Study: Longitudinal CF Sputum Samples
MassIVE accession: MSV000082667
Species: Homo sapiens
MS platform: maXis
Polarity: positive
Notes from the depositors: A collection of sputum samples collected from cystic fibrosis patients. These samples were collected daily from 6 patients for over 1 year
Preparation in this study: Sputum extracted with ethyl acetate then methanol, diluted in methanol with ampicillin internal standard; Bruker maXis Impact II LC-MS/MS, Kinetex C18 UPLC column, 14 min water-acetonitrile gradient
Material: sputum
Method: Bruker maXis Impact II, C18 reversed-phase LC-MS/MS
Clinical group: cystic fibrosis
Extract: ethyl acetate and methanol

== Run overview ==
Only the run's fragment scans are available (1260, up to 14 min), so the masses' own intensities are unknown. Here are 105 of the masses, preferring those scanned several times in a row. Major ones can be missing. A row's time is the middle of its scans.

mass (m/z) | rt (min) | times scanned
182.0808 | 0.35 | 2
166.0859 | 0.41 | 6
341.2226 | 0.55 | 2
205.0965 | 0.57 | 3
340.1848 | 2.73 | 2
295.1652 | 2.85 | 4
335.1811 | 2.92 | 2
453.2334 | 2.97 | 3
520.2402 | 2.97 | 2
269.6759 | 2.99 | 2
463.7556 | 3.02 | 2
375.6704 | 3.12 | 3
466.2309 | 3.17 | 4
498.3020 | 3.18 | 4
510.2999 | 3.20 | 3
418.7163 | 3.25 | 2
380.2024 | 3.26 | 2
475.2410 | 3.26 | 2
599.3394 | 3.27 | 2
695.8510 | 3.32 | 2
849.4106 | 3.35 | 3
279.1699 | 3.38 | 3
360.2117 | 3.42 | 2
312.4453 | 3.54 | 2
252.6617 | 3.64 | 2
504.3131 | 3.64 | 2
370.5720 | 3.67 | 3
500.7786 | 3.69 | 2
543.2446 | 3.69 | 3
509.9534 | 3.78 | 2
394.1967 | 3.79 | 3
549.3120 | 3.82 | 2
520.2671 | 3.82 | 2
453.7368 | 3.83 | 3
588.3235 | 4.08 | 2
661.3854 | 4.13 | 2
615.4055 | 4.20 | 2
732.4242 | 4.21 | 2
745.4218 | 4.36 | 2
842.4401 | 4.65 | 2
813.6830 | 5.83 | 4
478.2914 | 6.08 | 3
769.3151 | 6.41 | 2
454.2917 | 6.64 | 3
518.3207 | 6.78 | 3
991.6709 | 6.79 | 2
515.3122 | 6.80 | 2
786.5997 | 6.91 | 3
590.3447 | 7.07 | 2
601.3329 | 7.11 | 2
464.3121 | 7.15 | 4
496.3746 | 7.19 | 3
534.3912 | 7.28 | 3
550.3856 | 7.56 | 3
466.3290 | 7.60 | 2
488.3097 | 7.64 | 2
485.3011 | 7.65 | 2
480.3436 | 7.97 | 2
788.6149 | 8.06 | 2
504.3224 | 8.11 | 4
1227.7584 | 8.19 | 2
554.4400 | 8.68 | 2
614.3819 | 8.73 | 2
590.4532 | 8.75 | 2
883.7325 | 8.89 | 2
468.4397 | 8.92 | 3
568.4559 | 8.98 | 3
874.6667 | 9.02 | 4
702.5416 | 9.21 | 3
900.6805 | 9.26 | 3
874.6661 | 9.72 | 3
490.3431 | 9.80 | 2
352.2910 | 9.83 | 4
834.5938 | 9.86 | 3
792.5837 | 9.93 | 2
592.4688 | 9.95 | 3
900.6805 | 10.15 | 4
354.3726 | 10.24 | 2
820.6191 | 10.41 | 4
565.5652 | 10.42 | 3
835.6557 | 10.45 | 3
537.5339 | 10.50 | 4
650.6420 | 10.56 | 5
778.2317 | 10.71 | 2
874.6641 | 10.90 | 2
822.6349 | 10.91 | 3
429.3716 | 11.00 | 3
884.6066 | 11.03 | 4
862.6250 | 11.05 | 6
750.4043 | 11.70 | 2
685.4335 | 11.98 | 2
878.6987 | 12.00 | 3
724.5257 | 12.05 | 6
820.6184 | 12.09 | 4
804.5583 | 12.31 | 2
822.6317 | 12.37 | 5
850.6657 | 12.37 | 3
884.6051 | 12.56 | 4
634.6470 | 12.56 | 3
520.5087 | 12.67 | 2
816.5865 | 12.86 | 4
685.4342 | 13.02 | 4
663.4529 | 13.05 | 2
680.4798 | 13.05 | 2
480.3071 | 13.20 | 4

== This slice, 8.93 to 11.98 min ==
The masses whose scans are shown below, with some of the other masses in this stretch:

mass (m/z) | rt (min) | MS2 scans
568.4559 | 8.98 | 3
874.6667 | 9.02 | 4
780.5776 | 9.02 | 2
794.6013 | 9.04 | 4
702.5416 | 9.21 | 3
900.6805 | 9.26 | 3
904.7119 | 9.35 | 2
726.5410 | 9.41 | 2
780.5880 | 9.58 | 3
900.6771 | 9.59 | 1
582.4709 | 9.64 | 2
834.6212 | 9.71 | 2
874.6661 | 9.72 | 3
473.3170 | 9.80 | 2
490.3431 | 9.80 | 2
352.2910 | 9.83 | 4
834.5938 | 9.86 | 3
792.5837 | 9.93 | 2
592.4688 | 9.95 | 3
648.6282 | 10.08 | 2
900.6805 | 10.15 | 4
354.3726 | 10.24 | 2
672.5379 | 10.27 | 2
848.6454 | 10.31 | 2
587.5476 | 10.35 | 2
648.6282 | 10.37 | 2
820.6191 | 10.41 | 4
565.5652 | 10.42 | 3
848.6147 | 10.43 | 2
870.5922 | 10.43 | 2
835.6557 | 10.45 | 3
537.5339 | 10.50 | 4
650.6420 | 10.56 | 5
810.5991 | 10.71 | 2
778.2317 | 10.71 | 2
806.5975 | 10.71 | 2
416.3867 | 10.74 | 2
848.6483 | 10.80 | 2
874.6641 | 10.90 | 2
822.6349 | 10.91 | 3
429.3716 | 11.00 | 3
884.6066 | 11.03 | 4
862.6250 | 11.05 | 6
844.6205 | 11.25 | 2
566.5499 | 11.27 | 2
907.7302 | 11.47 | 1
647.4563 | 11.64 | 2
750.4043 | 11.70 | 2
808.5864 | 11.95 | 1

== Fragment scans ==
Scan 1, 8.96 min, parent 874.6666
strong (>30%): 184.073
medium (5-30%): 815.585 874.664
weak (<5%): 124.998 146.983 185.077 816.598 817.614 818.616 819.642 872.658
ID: Tentatively the lipid PC O-44:7 (C52H92NO7P, [M+H]+). A better scan would help confirm this.

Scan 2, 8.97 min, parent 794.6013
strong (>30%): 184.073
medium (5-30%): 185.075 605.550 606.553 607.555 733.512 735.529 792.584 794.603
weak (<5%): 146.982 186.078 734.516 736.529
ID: Tentatively the lipid PC O-38:5 (C46H84NO7P, [M+H]+). A better scan would help confirm this.
Assigned peaks:
  605.550 C39H73O4+
  735.529 C43H76O7P+
  794.603 precursor

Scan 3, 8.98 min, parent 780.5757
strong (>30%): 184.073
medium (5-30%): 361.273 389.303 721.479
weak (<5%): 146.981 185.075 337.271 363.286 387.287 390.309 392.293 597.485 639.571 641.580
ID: Tentative composition C45H81NO7P+.

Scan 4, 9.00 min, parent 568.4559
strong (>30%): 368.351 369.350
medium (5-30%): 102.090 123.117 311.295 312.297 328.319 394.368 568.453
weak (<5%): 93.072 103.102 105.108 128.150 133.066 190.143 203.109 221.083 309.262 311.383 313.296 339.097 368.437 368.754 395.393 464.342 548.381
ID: Ion C33H62NO6+, likely [M+H]+ of C33H61NO6; structure open.
Structure candidates for C33H61NO6 [M+H]+, most likely first:
  CCCCCCCCCCCCCCCCCC(=O)OCCN1C(C)(C)CC(OC(=O)CCC(=O)O)CC1(C)C (in silico) 21%
  not listed 79%
Assigned peaks:
  123.117 C9H15+
  311.295 C20H39O2+
  328.319 C20H42NO2+
  368.351 C23H46NO2+
  394.368 C25H48NO2+
  568.453 precursor

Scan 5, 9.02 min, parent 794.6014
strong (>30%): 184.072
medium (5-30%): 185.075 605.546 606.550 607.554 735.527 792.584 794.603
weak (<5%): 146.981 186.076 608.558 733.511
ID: Tentatively the lipid PC O-38:5 (C46H84NO7P, [M+H]+). A better scan would help confirm this.
Assigned peaks:
  605.546 C39H73O4+
  735.527 C43H76O7P+
  794.603 precursor

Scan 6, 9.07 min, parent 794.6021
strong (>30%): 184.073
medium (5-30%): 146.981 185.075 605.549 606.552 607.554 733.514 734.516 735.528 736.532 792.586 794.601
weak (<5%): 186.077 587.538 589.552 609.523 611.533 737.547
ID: Tentatively the lipid PC O-38:5 (C46H84NO7P, [M+H]+). A better scan would help confirm this.
Assigned peaks:
  605.549 C39H73O4+
  735.528 C43H76O7P+
  794.601 precursor

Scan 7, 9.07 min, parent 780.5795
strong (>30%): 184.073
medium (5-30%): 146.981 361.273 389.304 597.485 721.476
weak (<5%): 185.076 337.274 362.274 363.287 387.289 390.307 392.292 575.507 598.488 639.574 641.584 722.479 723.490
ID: Tentative composition C45H81NO7P+.

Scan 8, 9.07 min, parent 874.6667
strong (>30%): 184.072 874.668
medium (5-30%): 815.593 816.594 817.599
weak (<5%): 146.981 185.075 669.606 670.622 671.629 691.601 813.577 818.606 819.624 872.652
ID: Tentatively the lipid PC O-44:7 (C52H92NO7P, [M+H]+). A better scan would help confirm this.
Assigned peaks:
  815.593 C49H84O7P+
  819.624 C49H88O7P+
  874.668 precursor

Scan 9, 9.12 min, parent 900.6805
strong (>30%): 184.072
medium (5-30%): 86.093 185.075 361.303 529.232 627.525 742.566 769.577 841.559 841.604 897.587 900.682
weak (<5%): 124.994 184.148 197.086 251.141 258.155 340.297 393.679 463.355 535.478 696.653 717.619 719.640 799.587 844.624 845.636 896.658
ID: Likely the lipid PC O-46:8 (C54H94NO7P, [M+H]+).
Assigned peaks:
  251.141 C11H24O4P+
  841.604 C51H86O7P+
  845.636 C51H90O7P+
  900.682 precursor

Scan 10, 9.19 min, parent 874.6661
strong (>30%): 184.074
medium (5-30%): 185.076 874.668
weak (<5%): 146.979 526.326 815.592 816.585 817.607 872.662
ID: Tentative composition C52H93NO7P+. A better scan would help confirm this.
Assigned peaks:
  815.592 C49H84O7P+

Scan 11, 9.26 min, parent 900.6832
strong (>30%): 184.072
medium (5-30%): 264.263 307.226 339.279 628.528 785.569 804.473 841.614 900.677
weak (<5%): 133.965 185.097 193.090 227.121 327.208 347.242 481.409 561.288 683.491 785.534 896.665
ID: Tentative composition C54H95NO7P+. A better scan would help confirm this.
Assigned peaks:
  307.226 C19H31O3+
  327.208 C18H32O3P+
  628.528 C40H70NO4+
  900.677 precursor

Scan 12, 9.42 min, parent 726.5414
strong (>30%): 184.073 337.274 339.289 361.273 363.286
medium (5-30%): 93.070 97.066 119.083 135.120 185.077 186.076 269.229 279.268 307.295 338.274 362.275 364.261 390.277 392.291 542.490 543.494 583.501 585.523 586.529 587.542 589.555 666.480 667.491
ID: Tentative composition C41H77NO7P+. Likely class: Glycerophospholipids.
Assigned peaks:
  93.070 C7H9+
  279.268 C19H35O+
  337.274 C21H37O3+
  339.289 C21H39O3+
  361.273 C23H37O3+
  392.291 C20H43NO4P+
  542.490 C36H64NO2+
  585.523 C39H69O3+
  589.555 C39H73O3+
  667.491 C38H70NO6P+•

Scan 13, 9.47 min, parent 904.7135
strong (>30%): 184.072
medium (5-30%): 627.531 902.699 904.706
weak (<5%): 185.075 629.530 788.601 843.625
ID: Ion C54H99NO7P+, likely [M+H]+ of C54H98NO7P; structure open. Likely class: Glycerophospholipids.
Assigned peaks:
  627.531 C41H71O4+

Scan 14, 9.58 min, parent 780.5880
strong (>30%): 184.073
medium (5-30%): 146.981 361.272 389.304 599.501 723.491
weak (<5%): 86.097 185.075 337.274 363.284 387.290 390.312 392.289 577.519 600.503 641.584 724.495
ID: Tentative composition C45H83NO7P+.
Assigned peaks:
  361.272 C23H37O3+
  389.304 C25H41O3+
  599.501 C39H67O4+

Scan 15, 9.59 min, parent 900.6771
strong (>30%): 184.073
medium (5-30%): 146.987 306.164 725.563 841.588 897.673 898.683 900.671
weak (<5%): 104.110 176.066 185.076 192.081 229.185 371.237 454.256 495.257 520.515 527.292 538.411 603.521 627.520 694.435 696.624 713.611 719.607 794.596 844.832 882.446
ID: Tentative composition C54H95NO7P+. A better scan would help confirm this.
Assigned peaks:
  725.563 C46H78O4P+
  900.671 precursor

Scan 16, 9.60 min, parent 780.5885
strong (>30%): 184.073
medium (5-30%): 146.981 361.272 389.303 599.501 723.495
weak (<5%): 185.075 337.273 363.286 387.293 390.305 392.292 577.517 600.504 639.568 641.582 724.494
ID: Tentative composition C45H83NO7P+.
Assigned peaks:
  361.272 C23H37O3+
  389.303 C25H41O3+
  577.517 C37H69O4+
  599.501 C39H67O4+

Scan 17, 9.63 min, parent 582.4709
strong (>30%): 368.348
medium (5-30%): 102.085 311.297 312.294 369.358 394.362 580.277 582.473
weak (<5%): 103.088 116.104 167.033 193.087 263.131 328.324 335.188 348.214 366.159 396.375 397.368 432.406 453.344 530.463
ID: Tentative composition C34H64NO6+. A better scan would help confirm this.

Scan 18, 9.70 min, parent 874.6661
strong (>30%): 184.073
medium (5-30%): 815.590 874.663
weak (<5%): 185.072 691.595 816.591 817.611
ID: Tentative composition C52H93NO7P+. A better scan would help confirm this.
Assigned peaks:
  815.590 C49H84O7P+
  874.663 precursor

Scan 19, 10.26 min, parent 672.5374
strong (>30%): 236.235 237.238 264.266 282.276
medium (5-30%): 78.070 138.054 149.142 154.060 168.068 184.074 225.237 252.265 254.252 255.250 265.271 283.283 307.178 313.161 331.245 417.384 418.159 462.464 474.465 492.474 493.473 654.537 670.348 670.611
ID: Composition C38H74NO8+; not identified further. Much of the strong signal is not assigned to this ion.

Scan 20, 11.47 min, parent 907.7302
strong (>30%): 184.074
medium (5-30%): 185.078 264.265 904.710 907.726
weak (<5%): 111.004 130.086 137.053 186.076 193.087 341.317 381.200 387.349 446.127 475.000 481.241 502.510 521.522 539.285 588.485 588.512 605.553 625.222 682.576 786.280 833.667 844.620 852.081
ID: Likely the lipid PC O-46:5 (C54H100NO7P, [M+H]+). What was isolated is the M+1 isotope of that ion.

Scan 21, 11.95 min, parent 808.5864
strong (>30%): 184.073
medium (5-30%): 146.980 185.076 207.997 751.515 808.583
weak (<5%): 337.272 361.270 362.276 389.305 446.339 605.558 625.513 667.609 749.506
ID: Tentatively the lipid PC 38:5 (C46H82NO8P, [M+H]+). A better scan would help confirm this.
Assigned peaks:
  389.305 C25H41O3+
  625.513 C34H74O7P+
  808.583 precursor

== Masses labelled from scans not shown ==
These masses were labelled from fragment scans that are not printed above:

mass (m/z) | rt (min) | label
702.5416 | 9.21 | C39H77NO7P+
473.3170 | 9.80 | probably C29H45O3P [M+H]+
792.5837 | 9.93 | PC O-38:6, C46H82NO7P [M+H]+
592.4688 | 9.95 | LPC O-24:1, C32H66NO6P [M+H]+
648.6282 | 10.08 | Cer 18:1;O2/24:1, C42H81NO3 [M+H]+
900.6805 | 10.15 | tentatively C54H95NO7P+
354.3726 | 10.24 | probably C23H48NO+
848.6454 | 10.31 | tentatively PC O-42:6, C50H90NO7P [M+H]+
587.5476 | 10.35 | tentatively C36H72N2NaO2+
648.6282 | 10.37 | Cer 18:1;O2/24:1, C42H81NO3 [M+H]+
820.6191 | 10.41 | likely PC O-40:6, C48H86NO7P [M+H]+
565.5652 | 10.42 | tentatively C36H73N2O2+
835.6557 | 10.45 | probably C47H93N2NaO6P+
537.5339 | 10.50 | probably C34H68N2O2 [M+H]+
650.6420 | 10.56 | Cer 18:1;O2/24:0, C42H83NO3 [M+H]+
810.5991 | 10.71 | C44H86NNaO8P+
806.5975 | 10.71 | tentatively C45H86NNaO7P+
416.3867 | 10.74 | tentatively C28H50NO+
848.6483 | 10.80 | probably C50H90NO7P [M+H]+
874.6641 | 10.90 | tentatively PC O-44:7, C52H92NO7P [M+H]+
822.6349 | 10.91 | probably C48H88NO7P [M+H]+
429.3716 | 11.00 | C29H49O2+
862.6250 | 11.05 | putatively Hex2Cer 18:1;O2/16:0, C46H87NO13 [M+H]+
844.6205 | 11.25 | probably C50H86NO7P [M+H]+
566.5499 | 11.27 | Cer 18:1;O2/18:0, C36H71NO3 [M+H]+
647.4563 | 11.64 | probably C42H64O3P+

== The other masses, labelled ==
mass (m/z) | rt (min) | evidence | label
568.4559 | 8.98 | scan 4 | probably C33H61NO6 [M+H]+
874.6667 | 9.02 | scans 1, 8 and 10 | tentatively PC O-44:7, C52H92NO7P [M+H]+
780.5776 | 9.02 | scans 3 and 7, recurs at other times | perhaps an isotope peak of C45H81NO7P+ (perhaps background, or a peak's tail)
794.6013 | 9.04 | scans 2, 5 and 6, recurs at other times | tentatively PC O-38:5, C46H84NO7P [M+H]+ (perhaps background, or a peak's tail)
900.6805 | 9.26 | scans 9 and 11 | likely PC O-46:8, C54H94NO7P [M+H]+
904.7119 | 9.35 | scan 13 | probably C54H98NO7P [M+H]+
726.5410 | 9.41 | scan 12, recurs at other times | tentatively C41H77NO7P+ (perhaps background, or a peak's tail)
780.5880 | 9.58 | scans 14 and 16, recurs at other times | tentatively C45H83NO7P+ (perhaps background, or a peak's tail)
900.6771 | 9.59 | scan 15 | tentatively C54H95NO7P+
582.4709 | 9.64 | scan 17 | tentatively C34H64NO6+
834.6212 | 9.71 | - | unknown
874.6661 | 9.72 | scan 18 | tentatively C52H93NO7P+
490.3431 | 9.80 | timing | probably [M+NH4]+ of the molecule that gives 473.3170 (C29H45O3P)
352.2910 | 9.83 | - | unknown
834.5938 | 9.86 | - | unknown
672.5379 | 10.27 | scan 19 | probably C38H74NO8+ (the spectrum may be mixed)
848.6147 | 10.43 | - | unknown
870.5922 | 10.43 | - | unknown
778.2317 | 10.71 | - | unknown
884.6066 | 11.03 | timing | probably [M+Na]+ of the molecule that gives 862.6250 (putatively Hex2Cer 18:1;O2/16:0)
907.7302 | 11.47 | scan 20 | perhaps an isotope peak of C54H101NO7P+
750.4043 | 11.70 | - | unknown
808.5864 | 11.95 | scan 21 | tentatively PC 38:5, C46H82NO8P [M+H]+

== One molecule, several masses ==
- At 9.80 min, 2 masses probably come from one molecule, C29H45O3P: 473.3170 [M+H]+ and 490.3431 [M+NH4]+.
- At 11.05 min, 2 masses probably come from one molecule, putatively Hex2Cer 18:1;O2/16:0 (C46H87NO13): 862.6250 [M+H]+ and 884.6066 [M+Na]+.